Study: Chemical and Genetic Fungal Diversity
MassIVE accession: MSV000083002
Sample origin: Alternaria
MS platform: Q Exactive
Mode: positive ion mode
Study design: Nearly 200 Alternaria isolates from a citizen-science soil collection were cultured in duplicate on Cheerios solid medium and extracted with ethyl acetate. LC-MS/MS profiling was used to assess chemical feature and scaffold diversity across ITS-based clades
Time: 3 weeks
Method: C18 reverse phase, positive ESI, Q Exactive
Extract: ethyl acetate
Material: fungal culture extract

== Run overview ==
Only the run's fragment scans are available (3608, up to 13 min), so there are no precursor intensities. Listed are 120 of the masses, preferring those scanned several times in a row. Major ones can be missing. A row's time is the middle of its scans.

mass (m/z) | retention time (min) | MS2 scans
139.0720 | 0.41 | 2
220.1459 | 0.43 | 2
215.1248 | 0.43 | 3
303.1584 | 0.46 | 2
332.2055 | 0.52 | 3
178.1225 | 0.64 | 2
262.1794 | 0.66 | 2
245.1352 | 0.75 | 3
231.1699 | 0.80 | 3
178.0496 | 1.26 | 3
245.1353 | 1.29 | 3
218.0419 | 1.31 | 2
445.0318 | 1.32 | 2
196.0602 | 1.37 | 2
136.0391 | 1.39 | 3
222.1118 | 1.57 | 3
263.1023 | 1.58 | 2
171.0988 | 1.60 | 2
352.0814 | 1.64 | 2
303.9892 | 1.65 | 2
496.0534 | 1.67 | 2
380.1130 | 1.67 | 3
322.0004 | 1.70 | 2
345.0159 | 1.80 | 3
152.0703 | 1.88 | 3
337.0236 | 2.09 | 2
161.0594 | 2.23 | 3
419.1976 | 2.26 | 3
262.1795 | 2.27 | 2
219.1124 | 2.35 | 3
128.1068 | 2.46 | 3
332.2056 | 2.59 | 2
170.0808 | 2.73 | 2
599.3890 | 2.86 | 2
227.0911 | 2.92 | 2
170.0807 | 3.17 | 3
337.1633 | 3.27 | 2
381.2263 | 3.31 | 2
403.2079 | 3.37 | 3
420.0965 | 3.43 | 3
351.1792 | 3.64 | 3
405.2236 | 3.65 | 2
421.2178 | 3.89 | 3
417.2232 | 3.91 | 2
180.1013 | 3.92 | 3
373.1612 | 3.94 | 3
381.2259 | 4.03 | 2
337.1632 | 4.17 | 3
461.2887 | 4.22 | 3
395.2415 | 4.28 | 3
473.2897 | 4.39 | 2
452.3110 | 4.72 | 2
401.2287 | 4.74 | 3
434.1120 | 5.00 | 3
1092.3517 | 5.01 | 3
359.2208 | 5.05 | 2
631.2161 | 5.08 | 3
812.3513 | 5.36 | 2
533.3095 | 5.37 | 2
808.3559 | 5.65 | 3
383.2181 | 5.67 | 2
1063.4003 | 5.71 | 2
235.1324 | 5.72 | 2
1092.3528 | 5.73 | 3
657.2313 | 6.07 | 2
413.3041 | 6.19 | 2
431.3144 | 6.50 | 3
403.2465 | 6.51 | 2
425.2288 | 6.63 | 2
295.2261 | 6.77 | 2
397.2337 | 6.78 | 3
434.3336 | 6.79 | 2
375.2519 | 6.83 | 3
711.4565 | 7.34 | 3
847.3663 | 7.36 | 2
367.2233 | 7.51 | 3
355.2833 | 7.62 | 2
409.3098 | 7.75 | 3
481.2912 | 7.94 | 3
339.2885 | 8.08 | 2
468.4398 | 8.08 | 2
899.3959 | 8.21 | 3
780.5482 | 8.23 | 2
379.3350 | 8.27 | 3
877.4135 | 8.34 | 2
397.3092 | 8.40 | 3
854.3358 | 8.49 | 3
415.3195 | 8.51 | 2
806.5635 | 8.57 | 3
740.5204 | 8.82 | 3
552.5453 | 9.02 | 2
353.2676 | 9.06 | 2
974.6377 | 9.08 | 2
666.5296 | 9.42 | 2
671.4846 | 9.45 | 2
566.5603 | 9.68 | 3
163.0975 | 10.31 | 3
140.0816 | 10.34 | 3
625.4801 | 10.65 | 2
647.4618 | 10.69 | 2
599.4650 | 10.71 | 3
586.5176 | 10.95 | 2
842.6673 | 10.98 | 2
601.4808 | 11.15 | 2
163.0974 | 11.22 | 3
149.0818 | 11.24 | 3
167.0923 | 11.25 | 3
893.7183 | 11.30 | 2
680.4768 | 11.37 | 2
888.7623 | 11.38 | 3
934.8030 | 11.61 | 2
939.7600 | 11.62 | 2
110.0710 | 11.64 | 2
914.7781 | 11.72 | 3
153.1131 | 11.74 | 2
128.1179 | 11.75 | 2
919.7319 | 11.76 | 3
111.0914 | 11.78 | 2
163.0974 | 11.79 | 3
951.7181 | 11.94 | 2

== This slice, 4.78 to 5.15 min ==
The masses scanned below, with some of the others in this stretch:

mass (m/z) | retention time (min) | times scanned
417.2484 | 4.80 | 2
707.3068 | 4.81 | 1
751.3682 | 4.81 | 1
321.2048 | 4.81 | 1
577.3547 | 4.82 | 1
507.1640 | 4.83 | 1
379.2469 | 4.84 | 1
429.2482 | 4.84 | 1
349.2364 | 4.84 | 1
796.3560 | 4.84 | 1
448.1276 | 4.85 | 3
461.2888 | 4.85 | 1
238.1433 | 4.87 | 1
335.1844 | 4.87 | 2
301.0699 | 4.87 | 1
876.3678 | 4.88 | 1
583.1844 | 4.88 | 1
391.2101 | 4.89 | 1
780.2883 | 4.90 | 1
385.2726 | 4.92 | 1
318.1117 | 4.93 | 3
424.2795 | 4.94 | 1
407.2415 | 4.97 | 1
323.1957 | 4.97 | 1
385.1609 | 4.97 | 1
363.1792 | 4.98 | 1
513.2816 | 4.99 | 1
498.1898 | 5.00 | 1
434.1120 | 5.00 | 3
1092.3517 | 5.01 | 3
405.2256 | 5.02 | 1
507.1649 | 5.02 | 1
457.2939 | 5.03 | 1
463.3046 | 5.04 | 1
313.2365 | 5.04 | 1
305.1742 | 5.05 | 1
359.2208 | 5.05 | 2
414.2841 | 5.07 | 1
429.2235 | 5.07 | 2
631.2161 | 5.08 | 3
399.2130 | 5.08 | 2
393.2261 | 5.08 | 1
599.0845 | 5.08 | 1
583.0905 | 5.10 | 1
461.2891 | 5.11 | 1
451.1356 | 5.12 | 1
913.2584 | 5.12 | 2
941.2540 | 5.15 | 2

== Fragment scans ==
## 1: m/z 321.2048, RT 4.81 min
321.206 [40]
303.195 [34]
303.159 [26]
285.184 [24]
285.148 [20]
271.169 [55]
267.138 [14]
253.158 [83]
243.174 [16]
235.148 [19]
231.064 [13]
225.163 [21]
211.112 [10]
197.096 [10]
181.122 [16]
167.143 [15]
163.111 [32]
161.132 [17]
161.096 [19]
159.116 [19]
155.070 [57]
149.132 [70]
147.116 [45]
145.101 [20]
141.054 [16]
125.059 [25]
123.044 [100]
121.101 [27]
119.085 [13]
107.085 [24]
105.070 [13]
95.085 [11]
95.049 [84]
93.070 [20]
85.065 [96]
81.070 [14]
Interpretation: Composition C19H29O4+; not identified further. (p = 1.00).
Peak assignments: 321.206 C19H29O4+ (precursor); 303.195 C19H27O3+ (loss of H2O); 285.184 C19H25O2+ (loss of 2 H2O); 271.169 C18H23O2+; 253.158 C18H21O+; 243.174 C17H23O+ (loss of C2H6O3); 235.148 C18H19+; 225.163 C17H21+; 181.122 C11H17O2+; 167.143 C11H19O+; 163.111 C11H15O+; 161.132 C12H17+; 161.096 C11H13O+; 159.116 C12H15+; 155.070 C8H11O3+; 149.132 C11H17+; 147.116 C11H15+; 145.101 C11H13+; 141.054 C7H9O3+; 125.059 C7H9O2+; 123.044 C7H7O2+; 119.085 C9H11+; 107.085 C8H11+; 105.070 C8H9+; 95.085 C7H11+; 95.049 C6H7O+; 93.070 C7H9+; 85.065 C5H9O+; 81.070 C6H9+

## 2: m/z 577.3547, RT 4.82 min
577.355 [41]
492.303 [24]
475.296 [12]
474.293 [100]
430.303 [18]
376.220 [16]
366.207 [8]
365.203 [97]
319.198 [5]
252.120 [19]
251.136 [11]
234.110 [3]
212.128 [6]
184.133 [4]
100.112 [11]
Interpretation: Ion C28H50N4NaO7+, likely [M+Na]+ of C28H50N4O7; structure open. (p = 0.94).
Peak assignments: 577.355 C28H50N4NaO7+ (precursor); 492.303 C24H43N3NaO6+ (loss of C4H7NO); 474.293 C24H41N3NaO5+; 430.303 C23H41N3NaO3+; 376.220 C18H31N3NaO4+; 252.120 C11H19NNaO4+; 251.136 C11H20N2NaO3+; 212.128 C11H18NO3+; 100.112 C6H14N+

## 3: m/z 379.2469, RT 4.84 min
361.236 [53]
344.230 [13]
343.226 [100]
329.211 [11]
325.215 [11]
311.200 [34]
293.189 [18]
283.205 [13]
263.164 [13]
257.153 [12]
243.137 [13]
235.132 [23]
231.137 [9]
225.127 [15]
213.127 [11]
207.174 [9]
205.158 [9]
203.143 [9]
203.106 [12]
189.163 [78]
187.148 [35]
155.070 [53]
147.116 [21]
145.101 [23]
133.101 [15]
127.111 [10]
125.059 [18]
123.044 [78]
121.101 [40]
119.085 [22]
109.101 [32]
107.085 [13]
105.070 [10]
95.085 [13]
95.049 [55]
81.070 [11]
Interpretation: Composition C22H35O5+; not identified further. (p = 1.00).
Peak assignments: 361.236 C22H33O4+ (loss of H2O); 343.226 C22H31O3+ (loss of 2 H2O); 329.211 C21H29O3+; 325.215 C22H29O2+ (loss of 3 H2O); 311.200 C21H27O2+; 293.189 C21H25O+; 283.205 C20H27O+; 263.164 C16H23O3+; 235.132 C14H19O3+; 231.137 C15H19O2+; 207.174 C14H23O+; 205.158 C14H21O+; 203.143 C14H19O+; 203.106 C13H15O2+; 189.163 C14H21+; 187.148 C14H19+; 155.070 C8H11O3+; 147.116 C11H15+; 145.101 C11H13+; 133.101 C10H13+; 127.111 C8H15O+; 125.059 C7H9O2+; 123.044 C7H7O2+; 119.085 C9H11+; 109.101 C8H13+; 107.085 C8H11+; 105.070 C8H9+; 95.085 C7H11+; 95.049 C6H7O+; 81.070 C6H9+

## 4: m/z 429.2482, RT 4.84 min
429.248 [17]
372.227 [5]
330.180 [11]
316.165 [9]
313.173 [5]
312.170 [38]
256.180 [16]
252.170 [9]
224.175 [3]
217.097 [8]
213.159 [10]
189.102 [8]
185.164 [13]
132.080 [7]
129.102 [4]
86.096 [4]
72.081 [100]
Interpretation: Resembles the [M+H]+ spectrum of Tentoxin (CC(C)CC1NC(=O)C(C)N(C)C(=O)CNC(=O)C(=Cc2ccccc2)N(C)C1=O, m/z 415.2340); the precursor differs by +CH2. Formula C23H32N4O4, [M+H]+. Treat the relationship as a lead only.
Peak assignments: 429.248 C23H33N4O4+ (precursor); 372.227 C21H30N3O3+ (loss of C2H3NO); 330.180 C18H24N3O3+ (loss of C5H9NO); 316.165 C17H22N3O3+; 312.170 C18H22N3O2+; 256.180 C16H22N3+; 252.170 C13H22N3O2+; 224.175 C12H22N3O+; 217.097 C12H13N2O2+; 213.159 C11H21N2O2+; 189.102 C11H13N2O+; 185.164 C10H21N2O+; 132.080 C9H10N+; 129.102 C6H13N2O+; 86.096 C5H12N+; 72.081 C4H10N+

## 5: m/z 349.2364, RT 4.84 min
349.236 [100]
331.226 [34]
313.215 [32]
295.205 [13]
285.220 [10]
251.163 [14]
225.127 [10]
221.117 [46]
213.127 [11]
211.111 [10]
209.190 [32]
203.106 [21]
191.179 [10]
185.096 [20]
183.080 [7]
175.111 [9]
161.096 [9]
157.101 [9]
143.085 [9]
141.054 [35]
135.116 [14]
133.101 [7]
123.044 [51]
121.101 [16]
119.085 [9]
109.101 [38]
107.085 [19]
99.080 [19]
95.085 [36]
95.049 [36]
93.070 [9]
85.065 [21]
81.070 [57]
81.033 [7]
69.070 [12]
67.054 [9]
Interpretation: Ion C21H33O4+, likely [M+H]+ of C21H32O4; structure open. (p = 0.81).
Peak assignments: 349.236 C21H33O4+ (precursor); 331.226 C21H31O3+ (loss of H2O); 313.215 C21H29O2+ (loss of 2 H2O); 295.205 C21H27O+ (loss of 3 H2O); 285.220 C20H29O+ (loss of CH2O2 + H2O); 251.163 C15H23O3+ (loss of C6H10O); 221.117 C13H17O3+; 209.190 C14H25O+; 203.106 C13H15O2+; 191.179 C14H23+; 185.096 C13H13O+; 183.080 C13H11O+; 175.111 C12H15O+; 161.096 C11H13O+; 157.101 C12H13+; 143.085 C11H11+; 141.054 C7H9O3+; 135.116 C10H15+; 133.101 C10H13+; 123.044 C7H7O2+; 119.085 C9H11+; 109.101 C8H13+; 107.085 C8H11+; 99.080 C6H11O+; 95.085 C7H11+; 95.049 C6H7O+; 93.070 C7H9+; 85.065 C5H9O+; 81.070 C6H9+; 81.033 C5H5O+; 69.070 C5H9+; 67.054 C5H7+

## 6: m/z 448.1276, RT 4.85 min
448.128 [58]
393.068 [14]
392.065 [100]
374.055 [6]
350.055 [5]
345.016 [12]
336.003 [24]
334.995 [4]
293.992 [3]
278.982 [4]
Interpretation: Reads as metal adduct ion. (p = 0.50)

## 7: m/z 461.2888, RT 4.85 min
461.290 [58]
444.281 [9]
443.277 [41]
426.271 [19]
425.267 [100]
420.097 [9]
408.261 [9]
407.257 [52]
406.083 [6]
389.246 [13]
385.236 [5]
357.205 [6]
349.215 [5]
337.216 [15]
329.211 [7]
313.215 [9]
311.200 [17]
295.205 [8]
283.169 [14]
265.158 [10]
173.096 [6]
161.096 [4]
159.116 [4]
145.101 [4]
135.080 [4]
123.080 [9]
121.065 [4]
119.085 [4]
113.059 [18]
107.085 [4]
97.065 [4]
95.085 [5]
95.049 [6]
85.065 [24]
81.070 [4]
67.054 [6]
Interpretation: Composition C27H41O6+; not identified further. (p = 0.98).
Peak assignments: 461.290 C27H41O6+ (precursor); 443.277 C27H39O5+ (loss of H2O); 425.267 C27H37O4+ (loss of 2 H2O); 407.257 C27H35O3+ (loss of 3 H2O); 389.246 C27H33O2+; 385.236 C24H33O4+ (loss of C3H8O2); 357.205 C22H29O4+; 349.215 C24H29O2+; 329.211 C21H29O3+; 313.215 C21H29O2+; 311.200 C21H27O2+; 295.205 C21H27O+; 283.169 C19H23O2+; 173.096 C12H13O+; 145.101 C11H13+; 135.080 C9H11O+; 123.080 C8H11O+; 119.085 C9H11+; 113.059 C6H9O2+; 107.085 C8H11+; 95.085 C7H11+; 95.049 C6H7O+; 85.065 C5H9O+; 67.054 C5H7+

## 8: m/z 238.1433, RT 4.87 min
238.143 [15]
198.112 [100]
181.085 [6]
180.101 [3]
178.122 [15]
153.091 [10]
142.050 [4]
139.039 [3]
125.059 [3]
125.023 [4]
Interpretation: Composition C13H20NO3+; not identified further. (p = 1.00).
Peak assignments: 238.143 C13H20NO3+ (precursor); 198.112 C10H16NO3+ (loss of C3H4); 181.085 C10H13O3+ (loss of C3H7N); 178.122 C11H16NO+ (loss of C2H4O2); 153.091 C9H13O2+ (loss of C4H7NO); 142.050 C6H8NO3+ (loss of C7H12); 125.023 C6H5O3+

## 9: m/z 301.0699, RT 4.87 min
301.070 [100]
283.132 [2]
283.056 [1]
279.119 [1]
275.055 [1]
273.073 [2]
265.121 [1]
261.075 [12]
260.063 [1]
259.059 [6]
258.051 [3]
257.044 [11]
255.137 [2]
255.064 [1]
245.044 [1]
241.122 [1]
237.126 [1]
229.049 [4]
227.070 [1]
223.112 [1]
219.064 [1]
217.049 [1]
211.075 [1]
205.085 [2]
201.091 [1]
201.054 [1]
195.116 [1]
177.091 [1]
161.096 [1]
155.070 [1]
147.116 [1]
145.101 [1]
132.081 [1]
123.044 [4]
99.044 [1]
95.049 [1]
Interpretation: Composition C16H13O6+; not identified further. (p = 1.00).
Peak assignments: 301.070 C16H13O6+ (precursor); 275.055 C14H11O6+ (loss of C2H2); 259.059 C14H11O5+ (loss of C2H2O); 257.044 C14H9O5+ (loss of C2H4O); 255.064 C15H11O4+ (loss of CH2O2); 245.044 C13H9O5+ (loss of C3H4O); 229.049 C13H9O4+ (loss of C3H4O2); 227.070 C14H11O3+ (loss of C2H2O3); 219.064 C12H11O4+ (loss of C4H2O2); 217.049 C12H9O4+ (loss of C4H4O2); 211.075 C14H11O2+ (loss of C2H2O4); 201.091 C13H13O2+ (loss of C3O4); 201.054 C12H9O3+; 123.044 C7H7O2+; 99.044 C5H7O2+; 95.049 C6H7O+

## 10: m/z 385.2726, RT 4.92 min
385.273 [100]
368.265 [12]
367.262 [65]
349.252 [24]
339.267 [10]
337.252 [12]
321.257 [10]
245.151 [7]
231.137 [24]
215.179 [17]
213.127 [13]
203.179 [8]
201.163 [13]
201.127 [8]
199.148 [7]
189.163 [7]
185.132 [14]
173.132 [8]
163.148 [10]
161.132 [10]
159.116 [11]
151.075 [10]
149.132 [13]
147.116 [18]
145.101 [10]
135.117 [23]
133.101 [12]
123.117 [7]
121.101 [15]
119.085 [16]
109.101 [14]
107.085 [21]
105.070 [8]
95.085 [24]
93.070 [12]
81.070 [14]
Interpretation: Composition C25H37O3+; not identified further. (p = 1.00).
Peak assignments: 385.273 C25H37O3+ (precursor); 367.262 C25H35O2+ (loss of H2O); 349.252 C25H33O+ (loss of 2 H2O); 339.267 C24H35O+ (loss of CH2O2); 337.252 C24H33O+ (loss of CH4O2); 321.257 C24H33+ (loss of CH2O2 + H2O); 231.137 C15H19O2+; 215.179 C16H23+; 213.127 C15H17O+; 203.179 C15H23+; 201.163 C15H21+; 201.127 C14H17O+; 199.148 C15H19+; 189.163 C14H21+; 185.132 C14H17+; 173.132 C13H17+; 163.148 C12H19+; 161.132 C12H17+; 159.116 C12H15+; 151.075 C9H11O2+; 149.132 C11H17+; 147.116 C11H15+; 145.101 C11H13+; 135.117 C10H15+; 133.101 C10H13+; 123.117 C9H15+; 119.085 C9H11+; 109.101 C8H13+; 107.085 C8H11+; 105.070 C8H9+; 95.085 C7H11+; 93.070 C7H9+; 81.070 C6H9+

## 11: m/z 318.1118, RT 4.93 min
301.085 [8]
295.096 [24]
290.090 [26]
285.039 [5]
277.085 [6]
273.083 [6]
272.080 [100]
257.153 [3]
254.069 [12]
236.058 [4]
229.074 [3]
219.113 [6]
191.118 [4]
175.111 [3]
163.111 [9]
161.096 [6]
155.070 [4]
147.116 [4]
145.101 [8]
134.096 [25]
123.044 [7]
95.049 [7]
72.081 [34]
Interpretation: Fragments with one fitting formula: 163.111 C11H15O+, 145.101 C11H13+, 134.096 C9H12N+, 123.044 C7H7O2+, 95.049 C6H7O+, 72.081 C4H10N+. No formula scored well. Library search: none.

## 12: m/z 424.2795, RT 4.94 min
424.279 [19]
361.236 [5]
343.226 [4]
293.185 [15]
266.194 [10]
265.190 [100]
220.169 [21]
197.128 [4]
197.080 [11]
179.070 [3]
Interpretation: Ion C22H38N3O5+, likely [M+H]+ of C22H37N3O5; structure open. (p = 0.74).
Peak assignments: 424.279 C22H38N3O5+ (precursor); 293.185 C16H25N2O3+; 265.190 C15H25N2O2+; 220.169 C14H22NO+; 197.128 C10H17N2O2+; 197.080 C10H13O4+

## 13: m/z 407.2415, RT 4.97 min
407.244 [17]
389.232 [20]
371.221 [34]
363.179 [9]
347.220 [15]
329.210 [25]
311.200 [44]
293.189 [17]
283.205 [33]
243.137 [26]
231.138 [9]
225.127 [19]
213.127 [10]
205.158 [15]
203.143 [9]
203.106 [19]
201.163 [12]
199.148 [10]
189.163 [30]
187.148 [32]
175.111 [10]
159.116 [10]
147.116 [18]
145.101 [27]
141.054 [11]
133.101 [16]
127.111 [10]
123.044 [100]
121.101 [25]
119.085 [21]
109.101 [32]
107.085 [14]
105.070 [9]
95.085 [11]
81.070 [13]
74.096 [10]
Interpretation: Ion C23H35O6+, likely [M+H]+ of C23H34O6; structure open. (p = 0.96).
Peak assignments: 407.244 C23H35O6+ (precursor); 389.232 C23H33O5+ (loss of H2O); 371.221 C23H31O4+ (loss of 2 H2O); 363.179 C20H27O6+ (loss of C3H8); 347.220 C21H31O4+ (loss of C2H4O2); 329.210 C21H29O3+ (loss of C2H6O3); 311.200 C21H27O2+; 293.189 C21H25O+; 283.205 C20H27O+; 243.137 C16H19O2+; 231.138 C15H19O2+; 213.127 C15H17O+; 205.158 C14H21O+; 203.143 C14H19O+; 203.106 C13H15O2+; 201.163 C15H21+; 199.148 C15H19+; 189.163 C14H21+; 187.148 C14H19+; 175.111 C12H15O+; 159.116 C12H15+; 147.116 C11H15+; 145.101 C11H13+; 141.054 C7H9O3+; 133.101 C10H13+; 127.111 C8H15O+; 123.044 C7H7O2+; 119.085 C9H11+; 109.101 C8H13+; 107.085 C8H11+; 105.070 C8H9+; 95.085 C7H11+; 81.070 C6H9+

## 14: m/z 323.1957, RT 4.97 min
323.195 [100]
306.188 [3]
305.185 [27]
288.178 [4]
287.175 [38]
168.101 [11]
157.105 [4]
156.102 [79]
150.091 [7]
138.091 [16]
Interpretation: Best ion formula, uncertain: C17H27N2O4+. (p = 0.82).
Peak assignments: 323.195 C17H27N2O4+ (precursor); 305.185 C17H25N2O3+ (loss of H2O); 287.175 C17H23N2O2+ (loss of 2 H2O); 168.101 C9H14NO2+; 156.102 C8H14NO2+; 150.091 C9H12NO+; 138.091 C8H12NO+

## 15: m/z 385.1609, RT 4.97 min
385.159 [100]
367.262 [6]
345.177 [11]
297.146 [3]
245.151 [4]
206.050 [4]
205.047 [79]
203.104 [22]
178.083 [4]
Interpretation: Ion C20H26NaO6+, likely [M+Na]+ of C20H26O6; structure open. (p = 0.96).
Peak assignments: 385.159 C20H26NaO6+ (precursor); 245.151 C14H22NaO2+; 205.047 C9H10NaO4+; 203.104 C11H16NaO2+

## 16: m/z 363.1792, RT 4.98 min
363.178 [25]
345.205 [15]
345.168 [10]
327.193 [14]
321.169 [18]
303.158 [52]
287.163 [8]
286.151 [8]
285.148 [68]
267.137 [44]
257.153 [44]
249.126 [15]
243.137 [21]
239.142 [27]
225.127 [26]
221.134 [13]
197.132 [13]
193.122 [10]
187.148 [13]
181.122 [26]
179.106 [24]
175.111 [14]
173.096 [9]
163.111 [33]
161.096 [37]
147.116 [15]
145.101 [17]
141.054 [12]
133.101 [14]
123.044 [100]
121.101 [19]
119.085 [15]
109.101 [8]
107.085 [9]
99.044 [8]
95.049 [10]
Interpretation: Comes out with scan 15, and the two masses fit one molecule, C20H26O6, as [M+Na]+ there and [M+H]+ here. The ion is then C20H27O6+.
Peak assignments: 363.178 C20H27O6+ (precursor); 345.168 C20H25O5+ (loss of H2O); 321.169 C18H25O5+ (loss of C2H2O); 303.158 C18H23O4+ (loss of C2H4O2); 287.163 C18H23O3+ (loss of C2H4O3); 285.148 C18H21O3+ (loss of C2H6O3); 267.137 C18H19O2+; 257.153 C17H21O2+; 249.126 C18H17O+; 243.137 C16H19O2+; 239.142 C17H19O+; 225.127 C16H17O+; 197.132 C15H17+; 193.122 C12H17O2+; 187.148 C14H19+; 181.122 C11H17O2+; 179.106 C11H15O2+; 175.111 C12H15O+; 173.096 C12H13O+; 163.111 C11H15O+; 161.096 C11H13O+; 147.116 C11H15+; 145.101 C11H13+; 141.054 C7H9O3+; 133.101 C10H13+; 123.044 C7H7O2+; 119.085 C9H11+; 109.101 C8H13+; 107.085 C8H11+; 99.044 C5H7O2+; 95.049 C6H7O+

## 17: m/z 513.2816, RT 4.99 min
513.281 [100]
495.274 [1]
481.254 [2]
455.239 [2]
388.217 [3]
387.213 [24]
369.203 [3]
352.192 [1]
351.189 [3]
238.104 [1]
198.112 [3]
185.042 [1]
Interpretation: Ion C28H42NaO7+, likely [M+Na]+ of C28H42O7; structure open. (p = 0.96).
Peak assignments: 513.281 C28H42NaO7+ (precursor); 481.254 C27H38NaO6+ (loss of CH4O); 455.239 C25H36NaO6+ (loss of C3H6O); 387.213 C21H32NaO5+; 369.203 C21H30NaO4+

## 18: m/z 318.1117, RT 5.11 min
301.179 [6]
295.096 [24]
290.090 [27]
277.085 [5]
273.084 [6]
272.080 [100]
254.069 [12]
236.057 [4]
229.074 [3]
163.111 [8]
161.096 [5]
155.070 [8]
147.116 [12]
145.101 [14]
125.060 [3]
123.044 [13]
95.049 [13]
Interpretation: Fragments with one fitting formula: 163.111 C11H15O+, 155.070 C8H11O3+, 147.116 C11H15+, 145.101 C11H13+, 123.044 C7H7O2+, 95.049 C6H7O+. No formula scored well. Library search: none.

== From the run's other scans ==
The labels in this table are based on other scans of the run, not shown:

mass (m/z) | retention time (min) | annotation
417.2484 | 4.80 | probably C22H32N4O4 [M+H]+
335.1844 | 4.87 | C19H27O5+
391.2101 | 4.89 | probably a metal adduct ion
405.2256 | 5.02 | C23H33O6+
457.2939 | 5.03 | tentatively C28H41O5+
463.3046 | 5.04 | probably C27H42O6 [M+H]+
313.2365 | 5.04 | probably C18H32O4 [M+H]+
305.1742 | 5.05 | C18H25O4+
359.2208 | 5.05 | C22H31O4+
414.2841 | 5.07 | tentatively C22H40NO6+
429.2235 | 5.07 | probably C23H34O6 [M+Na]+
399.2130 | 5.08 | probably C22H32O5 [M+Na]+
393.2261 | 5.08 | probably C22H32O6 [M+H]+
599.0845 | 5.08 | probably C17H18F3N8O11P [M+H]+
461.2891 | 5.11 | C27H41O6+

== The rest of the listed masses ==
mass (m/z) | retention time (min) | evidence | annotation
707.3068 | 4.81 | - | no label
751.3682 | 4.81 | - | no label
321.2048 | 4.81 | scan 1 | C19H29O4+
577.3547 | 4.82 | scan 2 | probably C28H50N4O7 [M+Na]+
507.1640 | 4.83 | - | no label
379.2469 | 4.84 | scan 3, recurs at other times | C22H35O5+ (perhaps background, or a peak's tail)
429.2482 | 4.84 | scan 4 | probably C23H32N4O4 [M+H]+
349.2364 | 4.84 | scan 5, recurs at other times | probably C21H32O4 [M+H]+ (perhaps background, or a peak's tail)
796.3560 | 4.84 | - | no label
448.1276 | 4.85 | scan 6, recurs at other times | probably a metal adduct ion (perhaps background, or a peak's tail)
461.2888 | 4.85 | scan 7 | C27H41O6+
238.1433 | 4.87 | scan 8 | C13H20NO3+
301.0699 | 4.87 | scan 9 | C16H13O6+
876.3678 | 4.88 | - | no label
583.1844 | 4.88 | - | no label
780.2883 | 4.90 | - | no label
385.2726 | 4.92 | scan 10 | C25H37O3+
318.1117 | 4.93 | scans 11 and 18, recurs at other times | no label (perhaps background, or a peak's tail)
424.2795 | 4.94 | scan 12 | probably C22H37N3O5 [M+H]+
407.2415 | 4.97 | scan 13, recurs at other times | probably C23H34O6 [M+H]+ (perhaps background, or a peak's tail)
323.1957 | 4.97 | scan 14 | tentatively C17H27N2O4+
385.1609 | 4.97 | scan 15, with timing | probably [M+Na]+ of the molecule that gives 363.1792 (C20H26O6)
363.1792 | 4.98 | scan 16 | probably C20H26O6 [M+H]+
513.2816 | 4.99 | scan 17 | probably C28H42O7 [M+Na]+
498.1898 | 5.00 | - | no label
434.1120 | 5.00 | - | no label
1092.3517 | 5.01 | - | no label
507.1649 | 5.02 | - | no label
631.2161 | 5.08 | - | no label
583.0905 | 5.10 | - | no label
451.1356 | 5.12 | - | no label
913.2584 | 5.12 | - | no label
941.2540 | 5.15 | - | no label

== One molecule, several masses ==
- At 4.98 min, 2 masses probably come from one molecule, C20H26O6: 363.1792 [M+H]+ and 385.1609 [M+Na]+.